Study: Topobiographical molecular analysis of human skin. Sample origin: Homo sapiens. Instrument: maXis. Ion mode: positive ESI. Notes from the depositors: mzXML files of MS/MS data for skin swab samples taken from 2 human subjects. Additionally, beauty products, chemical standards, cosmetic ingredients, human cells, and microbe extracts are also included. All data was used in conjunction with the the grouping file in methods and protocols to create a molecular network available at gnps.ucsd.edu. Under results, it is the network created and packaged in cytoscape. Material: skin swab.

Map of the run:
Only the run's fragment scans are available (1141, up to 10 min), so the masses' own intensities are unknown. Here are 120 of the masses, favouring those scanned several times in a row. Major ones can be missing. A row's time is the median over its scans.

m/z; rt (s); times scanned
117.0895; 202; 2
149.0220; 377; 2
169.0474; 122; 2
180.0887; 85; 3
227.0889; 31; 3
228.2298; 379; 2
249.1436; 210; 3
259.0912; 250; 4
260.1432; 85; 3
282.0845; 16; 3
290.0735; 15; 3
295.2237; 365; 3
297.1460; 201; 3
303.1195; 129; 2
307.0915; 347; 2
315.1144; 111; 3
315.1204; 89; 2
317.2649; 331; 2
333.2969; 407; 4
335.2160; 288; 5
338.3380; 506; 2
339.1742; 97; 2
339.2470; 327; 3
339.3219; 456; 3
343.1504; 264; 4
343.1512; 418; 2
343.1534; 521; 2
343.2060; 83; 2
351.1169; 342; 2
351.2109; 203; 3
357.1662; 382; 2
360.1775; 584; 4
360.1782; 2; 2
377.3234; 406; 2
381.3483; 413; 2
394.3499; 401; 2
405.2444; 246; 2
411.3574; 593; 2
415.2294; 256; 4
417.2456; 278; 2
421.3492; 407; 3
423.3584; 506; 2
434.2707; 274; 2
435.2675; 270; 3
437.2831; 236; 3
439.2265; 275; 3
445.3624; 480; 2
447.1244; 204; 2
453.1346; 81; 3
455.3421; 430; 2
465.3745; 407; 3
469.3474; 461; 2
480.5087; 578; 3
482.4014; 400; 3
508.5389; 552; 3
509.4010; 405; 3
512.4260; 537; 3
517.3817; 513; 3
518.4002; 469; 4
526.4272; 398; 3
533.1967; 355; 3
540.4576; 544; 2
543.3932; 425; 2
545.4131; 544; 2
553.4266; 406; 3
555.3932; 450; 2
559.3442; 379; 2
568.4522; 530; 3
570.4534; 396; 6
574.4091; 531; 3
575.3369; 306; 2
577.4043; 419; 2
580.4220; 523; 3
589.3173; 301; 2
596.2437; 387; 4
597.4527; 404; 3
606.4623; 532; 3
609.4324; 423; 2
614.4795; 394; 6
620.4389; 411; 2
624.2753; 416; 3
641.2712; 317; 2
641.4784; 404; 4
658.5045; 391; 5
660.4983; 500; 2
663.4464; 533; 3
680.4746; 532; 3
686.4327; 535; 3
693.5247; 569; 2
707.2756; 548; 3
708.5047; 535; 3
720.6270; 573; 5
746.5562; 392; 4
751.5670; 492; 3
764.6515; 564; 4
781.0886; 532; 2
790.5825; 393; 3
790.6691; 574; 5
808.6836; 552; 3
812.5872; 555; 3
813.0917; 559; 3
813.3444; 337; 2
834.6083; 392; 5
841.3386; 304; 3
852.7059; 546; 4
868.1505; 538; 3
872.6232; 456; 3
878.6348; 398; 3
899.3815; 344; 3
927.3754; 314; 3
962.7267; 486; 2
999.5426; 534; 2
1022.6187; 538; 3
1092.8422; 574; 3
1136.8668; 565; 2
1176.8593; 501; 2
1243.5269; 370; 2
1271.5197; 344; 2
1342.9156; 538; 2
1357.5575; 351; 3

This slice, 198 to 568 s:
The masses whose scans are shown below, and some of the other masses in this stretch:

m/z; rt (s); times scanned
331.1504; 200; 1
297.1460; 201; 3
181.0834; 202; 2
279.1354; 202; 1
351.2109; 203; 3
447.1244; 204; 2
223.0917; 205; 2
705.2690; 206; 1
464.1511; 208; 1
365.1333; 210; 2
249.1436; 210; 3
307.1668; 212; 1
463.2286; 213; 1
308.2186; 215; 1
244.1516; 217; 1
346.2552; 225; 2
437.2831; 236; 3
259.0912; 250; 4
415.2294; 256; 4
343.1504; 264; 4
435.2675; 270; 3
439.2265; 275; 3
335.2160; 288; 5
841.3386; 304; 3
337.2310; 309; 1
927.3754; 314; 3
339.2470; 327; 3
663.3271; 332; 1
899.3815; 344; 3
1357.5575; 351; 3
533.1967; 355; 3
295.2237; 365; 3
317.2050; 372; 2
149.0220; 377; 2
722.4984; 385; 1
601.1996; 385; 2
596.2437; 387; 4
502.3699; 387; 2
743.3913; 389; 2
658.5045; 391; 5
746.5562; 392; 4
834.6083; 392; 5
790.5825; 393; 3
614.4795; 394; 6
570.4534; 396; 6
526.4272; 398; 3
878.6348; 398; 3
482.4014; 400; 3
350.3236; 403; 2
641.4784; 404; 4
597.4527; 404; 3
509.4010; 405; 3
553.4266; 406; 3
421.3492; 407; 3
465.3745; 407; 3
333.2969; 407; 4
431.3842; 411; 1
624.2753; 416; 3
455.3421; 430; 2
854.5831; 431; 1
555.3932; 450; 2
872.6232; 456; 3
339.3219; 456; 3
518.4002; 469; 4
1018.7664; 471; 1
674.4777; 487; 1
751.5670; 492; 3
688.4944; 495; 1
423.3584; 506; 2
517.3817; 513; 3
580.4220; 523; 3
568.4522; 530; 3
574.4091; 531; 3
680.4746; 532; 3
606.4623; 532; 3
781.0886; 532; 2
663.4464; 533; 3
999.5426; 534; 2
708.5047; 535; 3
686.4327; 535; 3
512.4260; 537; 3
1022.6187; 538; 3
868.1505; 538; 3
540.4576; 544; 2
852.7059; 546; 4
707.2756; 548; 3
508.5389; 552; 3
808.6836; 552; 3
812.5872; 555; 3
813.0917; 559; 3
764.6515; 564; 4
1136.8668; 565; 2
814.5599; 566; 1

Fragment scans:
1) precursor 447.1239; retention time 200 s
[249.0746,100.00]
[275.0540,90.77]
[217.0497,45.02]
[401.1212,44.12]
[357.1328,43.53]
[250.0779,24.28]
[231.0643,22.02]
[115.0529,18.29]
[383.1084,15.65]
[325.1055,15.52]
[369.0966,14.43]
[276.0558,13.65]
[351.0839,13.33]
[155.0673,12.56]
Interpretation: Ion C22H23O10+, likely [M+H]+ of C22H22O10; structure open. A better scan would help confirm this. Confidence 0.74.
Assigned peaks:
115.0529 = C9H7+
217.0497 = C12H9O4+
231.0643 = C13H11O4+
249.0746 = C13H13O5+
275.0540 = C14H11O6+
325.1055 = C19H17O5+
351.0839 = C20H15O6+
357.1328 = C20H21O6+ (loss of C2H2O4)
369.0966 = C20H17O7+ (loss of C2H6O3)
383.1084 = C21H19O7+ (loss of CH2O2 + H2O)
401.1212 = C21H21O8+ (loss of CH2O2)

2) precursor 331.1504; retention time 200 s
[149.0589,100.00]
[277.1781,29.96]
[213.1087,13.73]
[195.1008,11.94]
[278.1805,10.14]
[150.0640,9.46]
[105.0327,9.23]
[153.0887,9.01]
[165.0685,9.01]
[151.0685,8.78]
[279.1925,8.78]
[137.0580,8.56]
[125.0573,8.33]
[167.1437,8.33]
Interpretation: Tentative composition C19H23O5+. A better scan would help confirm this. Confidence 0.83.
Assigned peaks:
105.0327 = C7H5O+
125.0573 = C7H9O2+
137.0580 = C8H9O2+
149.0589 = C9H9O2+
153.0887 = C9H13O2+
165.0685 = C13H9+
167.1437 = C11H19O+
195.1008 = C11H15O3+
213.1087 = C11H17O4+

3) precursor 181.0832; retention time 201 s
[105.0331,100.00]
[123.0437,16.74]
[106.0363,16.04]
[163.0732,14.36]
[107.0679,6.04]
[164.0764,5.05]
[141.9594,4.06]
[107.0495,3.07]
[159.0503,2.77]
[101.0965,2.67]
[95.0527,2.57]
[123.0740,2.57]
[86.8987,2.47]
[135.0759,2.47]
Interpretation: Tentative composition C8H14NaO3+.

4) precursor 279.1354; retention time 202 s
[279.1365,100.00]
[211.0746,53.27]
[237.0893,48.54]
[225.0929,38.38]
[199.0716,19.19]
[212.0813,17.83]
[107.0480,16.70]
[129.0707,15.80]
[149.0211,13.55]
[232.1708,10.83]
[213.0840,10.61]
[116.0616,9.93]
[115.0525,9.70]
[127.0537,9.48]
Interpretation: Tentative composition C19H19O2+. Possibly formed in the source. Confidence 0.83.
Assigned peaks:
107.0480 = C7H7O+
115.0525 = C9H7+
127.0537 = C10H7+
129.0707 = C10H9+
211.0746 = C14H11O2+ (loss of C5H8)
237.0893 = C16H13O2+ (loss of C3H6)
279.1365 = C19H19O2+ precursor

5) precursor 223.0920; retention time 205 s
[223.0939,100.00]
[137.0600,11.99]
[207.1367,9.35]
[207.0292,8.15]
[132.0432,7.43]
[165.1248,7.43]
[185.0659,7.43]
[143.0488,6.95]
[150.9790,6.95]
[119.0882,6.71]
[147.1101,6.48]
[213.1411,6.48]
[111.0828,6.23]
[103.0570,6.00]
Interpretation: Tentative composition C10H16NaO4+. This ion alone may not settle the call.

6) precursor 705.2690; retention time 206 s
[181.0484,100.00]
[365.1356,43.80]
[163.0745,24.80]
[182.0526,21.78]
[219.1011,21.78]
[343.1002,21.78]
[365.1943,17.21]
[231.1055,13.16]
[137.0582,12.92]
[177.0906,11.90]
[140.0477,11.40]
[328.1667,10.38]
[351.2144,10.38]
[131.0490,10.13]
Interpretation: Ion C35H45O15+, likely [M+H]+ of C35H44O15; structure open. A better scan would help confirm this. Confidence 0.83.
Assigned peaks:
131.0490 = C9H7O+
137.0582 = C8H9O2+
163.0745 = C10H11O2+
177.0906 = C11H13O2+
181.0484 = C9H9O4+
219.1011 = C13H15O3+
343.1002 = C15H19O9+
351.2144 = C20H31O5+
365.1356 = C22H21O5+
365.1943 = C20H29O6+
Structure candidates for C35H44O15 [M+H]+, most likely first:
0.13 COc1cc(CC(CO)C(CO)Cc2ccc(OC3OC(COC(=O)c4cc(OC)c(O)c(OC)c4)C(O)C(O)C3O)c(OC)c2)ccc1O (in silico)
0.87 none of these

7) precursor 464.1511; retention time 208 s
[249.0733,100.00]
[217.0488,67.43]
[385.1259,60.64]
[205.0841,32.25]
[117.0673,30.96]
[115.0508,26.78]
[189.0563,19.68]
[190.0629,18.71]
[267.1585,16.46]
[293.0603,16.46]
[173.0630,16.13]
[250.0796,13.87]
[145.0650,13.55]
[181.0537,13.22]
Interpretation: Elutes with scan 1, and the two masses fit one molecule, C22H22O10, as [M+H]+ there and [M+NH4]+ here. That would make the ion C22H26NO10+.
Assigned peaks:
117.0673 = C9H9+
145.0650 = C10H9O+
190.0629 = C14H8N+
205.0841 = C12H13O3+
217.0488 = C12H9O4+
249.0733 = C13H13O5+
385.1259 = C21H21O7+ (loss of CH5NO3)

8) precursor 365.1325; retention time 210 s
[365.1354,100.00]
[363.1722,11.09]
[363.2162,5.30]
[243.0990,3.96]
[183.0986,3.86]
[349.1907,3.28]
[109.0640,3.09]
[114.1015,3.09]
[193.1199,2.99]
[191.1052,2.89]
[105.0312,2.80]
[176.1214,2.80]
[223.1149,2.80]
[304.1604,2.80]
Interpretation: Tentative composition C20H22NaO5+. This ion alone may not settle the call.

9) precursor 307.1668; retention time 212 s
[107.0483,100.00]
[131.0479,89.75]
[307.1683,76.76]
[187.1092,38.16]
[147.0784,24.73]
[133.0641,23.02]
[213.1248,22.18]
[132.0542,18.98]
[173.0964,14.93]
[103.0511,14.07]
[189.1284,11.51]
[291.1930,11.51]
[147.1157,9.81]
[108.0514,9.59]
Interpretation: Composition C21H23O2+; not identified further. Confidence 0.98.
Assigned peaks:
107.0483 = C7H7O+
131.0479 = C9H7O+
133.0641 = C9H9O+
147.0784 = C10H11O+
147.1157 = C11H15+
173.0964 = C12H13O+
187.1092 = C13H15O+
189.1284 = C13H17O+
213.1248 = C15H17O+ (loss of C6H6O)
307.1683 = C21H23O2+ precursor

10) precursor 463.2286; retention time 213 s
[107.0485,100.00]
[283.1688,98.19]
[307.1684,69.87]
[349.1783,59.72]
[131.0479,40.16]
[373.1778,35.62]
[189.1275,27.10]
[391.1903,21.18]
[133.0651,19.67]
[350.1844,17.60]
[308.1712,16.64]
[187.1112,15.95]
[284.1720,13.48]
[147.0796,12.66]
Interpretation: Ion C25H35O8+, likely [M+H]+ of C25H34O8; structure open. Confidence 0.97.
Assigned peaks:
107.0485 = C7H7O+
131.0479 = C9H7O+
133.0651 = C9H9O+
147.0796 = C10H11O+
187.1112 = C13H15O+
189.1275 = C13H17O+
283.1688 = C19H23O2+
349.1783 = C23H25O3+
373.1778 = C25H25O3+
391.1903 = C25H27O4+
Structure candidates for C25H34O8 [M+H]+, most likely first:
0.10 OCC1OC(OC(CCCCc2ccc(O)cc2)CCc2ccc(O)cc2)C(O)C(O)C1O
0.90 none of these

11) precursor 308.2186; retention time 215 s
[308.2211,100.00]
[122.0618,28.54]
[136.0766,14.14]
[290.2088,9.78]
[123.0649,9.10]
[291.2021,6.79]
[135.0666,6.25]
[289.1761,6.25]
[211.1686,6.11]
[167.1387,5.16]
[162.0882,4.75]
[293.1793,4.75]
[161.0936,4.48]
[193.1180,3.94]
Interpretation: Tentative composition C18H30NO3+. A better scan would help confirm this.

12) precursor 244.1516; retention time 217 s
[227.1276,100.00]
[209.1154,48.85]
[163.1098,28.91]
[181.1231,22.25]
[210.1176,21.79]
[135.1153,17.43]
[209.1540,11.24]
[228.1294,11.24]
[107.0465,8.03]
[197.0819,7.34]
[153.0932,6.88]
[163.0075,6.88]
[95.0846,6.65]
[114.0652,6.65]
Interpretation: Tentative composition C12H22NO4+. A better scan would help confirm this. Confidence 0.75.
Assigned peaks:
95.0846 = C7H11+
135.1153 = C10H15+
163.1098 = C11H15O+
181.1231 = C11H17O2+ (loss of CH5NO2)
209.1154 = C12H17O3+ (loss of H2O + NH3)
227.1276 = C12H19O4+ (loss of NH3)

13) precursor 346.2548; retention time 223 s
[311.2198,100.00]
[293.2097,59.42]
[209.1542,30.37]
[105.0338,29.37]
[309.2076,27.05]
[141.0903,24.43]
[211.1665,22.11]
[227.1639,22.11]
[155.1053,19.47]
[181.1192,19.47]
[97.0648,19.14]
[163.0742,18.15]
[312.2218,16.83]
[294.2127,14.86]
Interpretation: Ion C18H36NO5+, likely [M+NH4]+ of C18H32O5; structure open. A better scan would help confirm this. Confidence 0.74.
Assigned peaks:
97.0648 = C6H9O+
105.0338 = C7H5O+
141.0903 = C8H13O2+
155.1053 = C9H15O2+
163.0742 = C10H11O2+
181.1192 = C11H17O2+
211.1665 = C13H23O2+
227.1639 = C13H23O3+
293.2097 = C18H29O3+ (loss of 2 H2O + NH3)
311.2198 = C18H31O4+ (loss of H2O + NH3)

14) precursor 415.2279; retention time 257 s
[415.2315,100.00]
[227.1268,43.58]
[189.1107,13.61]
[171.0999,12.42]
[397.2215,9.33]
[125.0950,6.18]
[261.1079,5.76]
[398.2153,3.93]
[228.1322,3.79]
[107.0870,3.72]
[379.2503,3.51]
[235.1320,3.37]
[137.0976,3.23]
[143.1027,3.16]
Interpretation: Tentative composition C21H35O8+. Possibly formed in the source. Confidence 0.83.
Assigned peaks:
125.0950 = C8H13O+
171.0999 = C9H15O3+
189.1107 = C9H17O4+
227.1268 = C12H19O4+
235.1320 = C14H19O3+
397.2215 = C21H33O7+ (loss of H2O)
415.2315 = C21H35O8+ precursor

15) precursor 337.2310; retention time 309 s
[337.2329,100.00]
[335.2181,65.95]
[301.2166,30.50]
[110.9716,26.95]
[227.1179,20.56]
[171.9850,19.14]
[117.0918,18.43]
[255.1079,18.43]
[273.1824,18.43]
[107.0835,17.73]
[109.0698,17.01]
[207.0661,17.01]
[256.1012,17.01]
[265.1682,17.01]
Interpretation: Tentative composition C18H34NaO4+. This ion alone may not settle the call.

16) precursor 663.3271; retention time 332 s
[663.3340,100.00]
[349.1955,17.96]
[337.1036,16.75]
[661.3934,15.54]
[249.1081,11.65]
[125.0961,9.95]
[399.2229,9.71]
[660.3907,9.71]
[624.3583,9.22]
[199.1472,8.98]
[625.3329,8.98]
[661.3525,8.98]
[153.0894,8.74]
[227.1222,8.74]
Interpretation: Tentative composition C33H52NaO12+. This ion alone may not settle the call. Confidence 0.71.
Assigned peaks:
125.0961 = C8H13O+
199.1472 = C15H19+
227.1222 = C10H20NaO4+
399.2229 = C17H35O10+
663.3340 = C33H52NaO12+ precursor

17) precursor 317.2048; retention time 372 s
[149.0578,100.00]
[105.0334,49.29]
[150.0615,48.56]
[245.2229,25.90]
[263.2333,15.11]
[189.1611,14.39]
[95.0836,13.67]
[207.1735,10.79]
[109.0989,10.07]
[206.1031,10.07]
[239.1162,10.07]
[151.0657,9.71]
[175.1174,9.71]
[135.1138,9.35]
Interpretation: Tentative composition C18H30NaO3+. This ion alone may not settle the call. Confidence 0.75.
Assigned peaks:
105.0334 = C7H5O+
207.1735 = C14H23O+

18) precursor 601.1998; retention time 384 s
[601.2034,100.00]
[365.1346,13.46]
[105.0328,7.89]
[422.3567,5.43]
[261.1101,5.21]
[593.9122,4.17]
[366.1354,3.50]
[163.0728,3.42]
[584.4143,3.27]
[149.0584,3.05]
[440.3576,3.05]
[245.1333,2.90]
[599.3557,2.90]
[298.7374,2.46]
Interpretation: Tentative composition C32H34NaO10+. This ion alone may not settle the call. Confidence 0.60.
Assigned peaks:
105.0328 = C7H5O+
149.0584 = C9H9O2+
601.2034 = C32H34NaO10+ precursor

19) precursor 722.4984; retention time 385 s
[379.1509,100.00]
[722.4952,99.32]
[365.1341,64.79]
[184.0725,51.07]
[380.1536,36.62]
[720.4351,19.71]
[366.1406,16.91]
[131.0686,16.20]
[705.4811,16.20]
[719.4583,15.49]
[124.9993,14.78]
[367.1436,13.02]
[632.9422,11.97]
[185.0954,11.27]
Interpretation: Tentative composition C37H73NO10P+.

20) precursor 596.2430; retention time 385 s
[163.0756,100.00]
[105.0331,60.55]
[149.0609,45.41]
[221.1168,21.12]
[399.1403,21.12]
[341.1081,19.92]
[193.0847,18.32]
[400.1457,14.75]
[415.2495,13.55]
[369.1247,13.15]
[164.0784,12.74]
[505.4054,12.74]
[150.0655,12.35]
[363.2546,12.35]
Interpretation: Tentative composition C32H38NO10+. A better scan would help confirm this. Confidence 0.69.
Assigned peaks:
105.0331 = C7H5O+
163.0756 = C10H11O2+
193.0847 = C11H13O3+
221.1168 = C13H17O3+
399.1403 = C22H23O7+

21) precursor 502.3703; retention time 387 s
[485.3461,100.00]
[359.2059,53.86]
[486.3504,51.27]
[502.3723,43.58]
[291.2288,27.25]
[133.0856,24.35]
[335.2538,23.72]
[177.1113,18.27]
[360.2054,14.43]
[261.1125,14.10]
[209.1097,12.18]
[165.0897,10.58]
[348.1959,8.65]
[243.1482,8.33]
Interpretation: Ion C27H52NO7+, likely [M+NH4]+ of C27H48O7; structure open. A better scan would help confirm this. Confidence 0.85.
Assigned peaks:
165.0897 = C10H13O2+
261.1125 = C15H17O4+
348.1959 = C16H30NO7+
359.2059 = C18H31O7+
485.3461 = C27H49O7+ (loss of NH3)
502.3723 = C27H52NO7+ precursor
Structure candidates for C27H48O7 [M+NH4]+, most likely first:
0.13 CCCCCCC(C)(C)c1ccc(OCCOCCOCCOCCOCCOCCO)cc1
0.03 CCCCCCCCCc1ccc(OCCOCCOCCOCCOCCOCCO)cc1
0.84 none of these

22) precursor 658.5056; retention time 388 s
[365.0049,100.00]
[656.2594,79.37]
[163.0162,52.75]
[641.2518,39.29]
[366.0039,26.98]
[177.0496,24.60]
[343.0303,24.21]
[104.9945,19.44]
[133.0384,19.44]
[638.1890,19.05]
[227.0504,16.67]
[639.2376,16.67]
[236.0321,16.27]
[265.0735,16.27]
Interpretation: Tentative composition C33H72NO11+. A better scan would help confirm this.

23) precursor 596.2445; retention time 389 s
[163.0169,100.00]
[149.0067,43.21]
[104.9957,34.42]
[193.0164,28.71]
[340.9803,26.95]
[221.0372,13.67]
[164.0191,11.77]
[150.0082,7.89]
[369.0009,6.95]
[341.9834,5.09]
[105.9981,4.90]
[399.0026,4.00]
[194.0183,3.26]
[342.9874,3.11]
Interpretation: Tentative composition C32H38NO10+. A better scan would help confirm this. Confidence 0.89.
Assigned peaks:
149.0067 = C4H5O6+

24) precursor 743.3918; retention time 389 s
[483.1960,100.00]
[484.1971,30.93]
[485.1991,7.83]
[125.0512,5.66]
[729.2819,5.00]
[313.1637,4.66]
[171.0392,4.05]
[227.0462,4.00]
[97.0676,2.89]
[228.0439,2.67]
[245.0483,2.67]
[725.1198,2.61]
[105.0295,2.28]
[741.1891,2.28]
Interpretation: Probably PI 25:1;O2, C34H63O15P, as [M+H]+. A better scan would help confirm this. Confidence 0.73.
Assigned peaks:
171.0392 = C4H12O5P+
313.1637 = C16H25O6+
483.1960 = C20H36O11P+

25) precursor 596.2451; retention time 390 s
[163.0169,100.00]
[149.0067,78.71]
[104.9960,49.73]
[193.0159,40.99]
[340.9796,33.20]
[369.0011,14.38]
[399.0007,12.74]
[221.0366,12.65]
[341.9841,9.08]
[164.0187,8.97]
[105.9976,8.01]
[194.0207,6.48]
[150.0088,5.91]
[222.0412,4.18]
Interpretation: Tentative composition C32H38NO10+. A better scan would help confirm this. Confidence 0.84.
Assigned peaks:
149.0067 = C4H5O6+

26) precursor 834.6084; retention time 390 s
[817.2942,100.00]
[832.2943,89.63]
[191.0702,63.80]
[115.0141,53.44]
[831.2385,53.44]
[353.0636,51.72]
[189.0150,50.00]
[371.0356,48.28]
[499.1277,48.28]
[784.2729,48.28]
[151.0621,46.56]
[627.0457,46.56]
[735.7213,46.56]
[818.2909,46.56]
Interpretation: Tentative composition C41H88NO15+. A better scan would help confirm this.

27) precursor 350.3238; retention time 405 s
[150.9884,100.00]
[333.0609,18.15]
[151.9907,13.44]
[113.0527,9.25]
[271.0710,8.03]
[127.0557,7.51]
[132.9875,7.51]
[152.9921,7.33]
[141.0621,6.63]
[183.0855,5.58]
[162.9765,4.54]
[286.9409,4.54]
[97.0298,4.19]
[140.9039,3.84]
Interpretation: Composition C19H44NO4+; not identified further. A better scan would help confirm this. Much of the strong signal is not assigned to this ion.

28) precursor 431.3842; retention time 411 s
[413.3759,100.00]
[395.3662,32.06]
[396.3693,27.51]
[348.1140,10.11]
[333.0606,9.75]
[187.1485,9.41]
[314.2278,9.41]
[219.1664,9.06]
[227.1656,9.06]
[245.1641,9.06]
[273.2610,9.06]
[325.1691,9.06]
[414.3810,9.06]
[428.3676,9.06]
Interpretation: Tentative composition C29H51O2+. This ion alone may not settle the call. Confidence 0.63.
Assigned peaks:
187.1485 = C14H19+
395.3662 = C29H47+ (loss of 2 H2O)
413.3759 = C29H49O+ (loss of H2O)

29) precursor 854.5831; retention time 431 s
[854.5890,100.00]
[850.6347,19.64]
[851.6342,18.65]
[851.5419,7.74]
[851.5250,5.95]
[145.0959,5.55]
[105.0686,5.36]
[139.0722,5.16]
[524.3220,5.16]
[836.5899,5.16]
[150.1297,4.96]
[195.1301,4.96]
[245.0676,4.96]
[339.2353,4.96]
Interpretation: Tentative composition C43H84NO15+. This spectrum alone may not be enough to confirm it.

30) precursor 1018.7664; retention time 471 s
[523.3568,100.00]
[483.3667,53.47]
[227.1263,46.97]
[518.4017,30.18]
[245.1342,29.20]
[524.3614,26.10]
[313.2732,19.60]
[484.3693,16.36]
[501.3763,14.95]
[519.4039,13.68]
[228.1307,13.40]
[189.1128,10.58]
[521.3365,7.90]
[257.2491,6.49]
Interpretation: Composition C56H108NO14+; not identified further. This ion alone may not settle the call. Confidence 0.95.
Assigned peaks:
189.1128 = C9H17O4+
227.1263 = C12H19O4+
245.1342 = C12H21O5+
257.2491 = C16H33O2+
313.2732 = C19H37O3+
483.3667 = C28H51O6+
501.3763 = C28H53O7+

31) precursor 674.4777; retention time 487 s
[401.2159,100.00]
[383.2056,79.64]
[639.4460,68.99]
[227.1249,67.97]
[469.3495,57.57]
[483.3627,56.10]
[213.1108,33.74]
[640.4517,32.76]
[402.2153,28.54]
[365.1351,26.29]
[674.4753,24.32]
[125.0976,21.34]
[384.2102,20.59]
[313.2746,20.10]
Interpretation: Composition C36H68NO10+; not identified further. Confidence 0.96.
Assigned peaks:
213.1108 = C11H17O4+
227.1249 = C12H19O4+
401.2159 = C20H33O8+
469.3495 = C27H49O6+
483.3627 = C28H51O6+
639.4460 = C36H63O9+ (loss of H2O + NH3)
674.4753 = C36H68NO10+ precursor

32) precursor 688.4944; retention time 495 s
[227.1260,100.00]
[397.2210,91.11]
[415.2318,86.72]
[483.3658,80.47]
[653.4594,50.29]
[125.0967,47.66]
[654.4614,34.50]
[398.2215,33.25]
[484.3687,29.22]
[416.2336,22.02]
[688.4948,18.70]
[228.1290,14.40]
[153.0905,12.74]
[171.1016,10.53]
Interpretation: Composition C37H70NO10+; not identified further. Confidence 0.96.
Assigned peaks:
125.0967 = C8H13O+
153.0905 = C9H13O2+
171.1016 = C9H15O3+
227.1260 = C12H19O4+
415.2318 = C21H35O8+
483.3658 = C28H51O6+
653.4594 = C37H65O9+ (loss of H2O + NH3)
654.4614 = C36H64NO9+
688.4948 = C37H70NO10+ precursor

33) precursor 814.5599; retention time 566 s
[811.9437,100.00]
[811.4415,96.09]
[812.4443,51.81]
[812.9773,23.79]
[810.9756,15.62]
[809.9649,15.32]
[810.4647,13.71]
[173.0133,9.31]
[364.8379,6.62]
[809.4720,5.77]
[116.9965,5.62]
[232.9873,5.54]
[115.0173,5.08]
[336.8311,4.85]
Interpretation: Tentative composition C42H82NNaO10P+. This ion alone may not settle the call. Much of the strong signal is not assigned to this ion.

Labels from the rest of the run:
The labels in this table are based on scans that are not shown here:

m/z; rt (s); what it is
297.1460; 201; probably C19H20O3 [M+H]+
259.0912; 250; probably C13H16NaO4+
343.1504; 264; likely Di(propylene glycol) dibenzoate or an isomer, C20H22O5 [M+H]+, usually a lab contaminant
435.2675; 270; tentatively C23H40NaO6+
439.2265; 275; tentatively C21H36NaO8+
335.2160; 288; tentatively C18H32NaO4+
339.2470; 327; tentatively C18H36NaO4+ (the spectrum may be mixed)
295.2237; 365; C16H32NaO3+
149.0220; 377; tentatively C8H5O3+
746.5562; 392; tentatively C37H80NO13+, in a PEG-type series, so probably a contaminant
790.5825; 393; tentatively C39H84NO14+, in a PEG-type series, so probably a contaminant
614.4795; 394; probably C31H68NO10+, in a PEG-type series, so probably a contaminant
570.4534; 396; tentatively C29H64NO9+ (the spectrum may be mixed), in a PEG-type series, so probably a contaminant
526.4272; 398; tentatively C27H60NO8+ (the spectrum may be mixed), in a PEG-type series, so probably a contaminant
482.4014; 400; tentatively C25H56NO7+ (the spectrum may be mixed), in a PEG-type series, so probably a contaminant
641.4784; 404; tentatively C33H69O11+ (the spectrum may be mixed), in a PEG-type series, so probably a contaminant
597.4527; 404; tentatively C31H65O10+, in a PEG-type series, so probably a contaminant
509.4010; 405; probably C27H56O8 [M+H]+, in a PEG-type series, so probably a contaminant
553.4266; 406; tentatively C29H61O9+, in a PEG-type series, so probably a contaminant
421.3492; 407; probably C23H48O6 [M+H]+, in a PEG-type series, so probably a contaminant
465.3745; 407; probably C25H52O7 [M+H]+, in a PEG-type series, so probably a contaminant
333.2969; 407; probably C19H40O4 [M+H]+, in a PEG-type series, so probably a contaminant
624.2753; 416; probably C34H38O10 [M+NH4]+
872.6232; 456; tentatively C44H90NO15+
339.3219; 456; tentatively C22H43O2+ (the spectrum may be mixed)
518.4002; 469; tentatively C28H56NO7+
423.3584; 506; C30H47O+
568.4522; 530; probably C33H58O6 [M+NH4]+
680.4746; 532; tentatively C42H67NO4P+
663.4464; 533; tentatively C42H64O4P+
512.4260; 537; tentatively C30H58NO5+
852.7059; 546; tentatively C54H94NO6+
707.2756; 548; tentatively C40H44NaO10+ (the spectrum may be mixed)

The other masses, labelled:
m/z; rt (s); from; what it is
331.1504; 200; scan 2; tentatively C19H23O5+
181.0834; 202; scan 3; tentatively C8H14NaO3+
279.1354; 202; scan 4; tentatively C19H19O2+
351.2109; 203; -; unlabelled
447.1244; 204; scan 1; probably C22H22O10 [M+H]+
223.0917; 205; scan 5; tentatively C10H16NaO4+
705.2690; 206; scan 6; probably C35H44O15 [M+H]+
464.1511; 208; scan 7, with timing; probably [M+NH4]+ of the molecule that gives 447.1244 (C22H22O10)
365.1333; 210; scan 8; tentatively C20H22NaO5+
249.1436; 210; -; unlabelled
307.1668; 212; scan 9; C21H23O2+
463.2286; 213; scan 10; probably C25H34O8 [M+H]+
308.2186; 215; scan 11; tentatively C18H30NO3+
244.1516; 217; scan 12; tentatively C12H22NO4+
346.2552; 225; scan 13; probably C18H32O5 [M+NH4]+
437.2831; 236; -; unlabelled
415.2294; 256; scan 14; tentatively C21H35O8+
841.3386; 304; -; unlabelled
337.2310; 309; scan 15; tentatively C18H34NaO4+
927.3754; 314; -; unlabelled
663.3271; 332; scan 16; tentatively C33H52NaO12+
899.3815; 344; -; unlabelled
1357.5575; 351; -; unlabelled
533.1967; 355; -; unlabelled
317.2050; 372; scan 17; tentatively C18H30NaO3+
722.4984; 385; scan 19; tentatively C37H73NO10P+, in a PEG-type series, so probably a contaminant
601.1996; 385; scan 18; tentatively C32H34NaO10+
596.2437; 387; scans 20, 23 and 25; tentatively C32H38NO10+
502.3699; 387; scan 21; probably C27H48O7 [M+NH4]+, in a PEG-type series, so probably a contaminant
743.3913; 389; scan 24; likely PI 25:1;O2, C34H63O15P [M+H]+
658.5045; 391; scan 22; tentatively C33H72NO11+, in a PEG-type series, so probably a contaminant
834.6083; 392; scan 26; tentatively C41H88NO15+, in a PEG-type series, so probably a contaminant
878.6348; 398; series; likely a PEG-type polymer or detergent, one of a series with steps of C2H4O
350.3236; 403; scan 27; probably C19H44NO4+ (the spectrum may be mixed), in a PEG-type series, so probably a contaminant
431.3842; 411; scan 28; tentatively C29H51O2+
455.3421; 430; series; likely a PEG-type polymer or detergent, one of a series with steps of C2H4O
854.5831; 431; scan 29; tentatively C43H84NO15+
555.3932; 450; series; likely a PEG-type polymer or detergent, one of a series with steps of C2H4O
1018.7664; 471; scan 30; probably C56H108NO14+
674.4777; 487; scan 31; C36H68NO10+
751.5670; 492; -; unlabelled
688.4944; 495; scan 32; C37H70NO10+
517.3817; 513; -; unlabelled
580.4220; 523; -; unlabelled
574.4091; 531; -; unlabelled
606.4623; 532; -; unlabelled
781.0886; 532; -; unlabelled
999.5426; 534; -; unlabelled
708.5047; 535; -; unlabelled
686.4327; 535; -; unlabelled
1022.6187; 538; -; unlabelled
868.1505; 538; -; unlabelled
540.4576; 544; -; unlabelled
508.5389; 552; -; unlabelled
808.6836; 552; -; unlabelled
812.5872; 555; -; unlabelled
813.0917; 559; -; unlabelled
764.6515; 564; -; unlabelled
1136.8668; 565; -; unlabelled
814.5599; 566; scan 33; tentatively C42H82NNaO10P+ (the spectrum may be mixed)

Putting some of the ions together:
- At 204 s, 2 masses probably come from one molecule, C22H22O10: 447.1244 [M+H]+ and 464.1511 [M+NH4]+.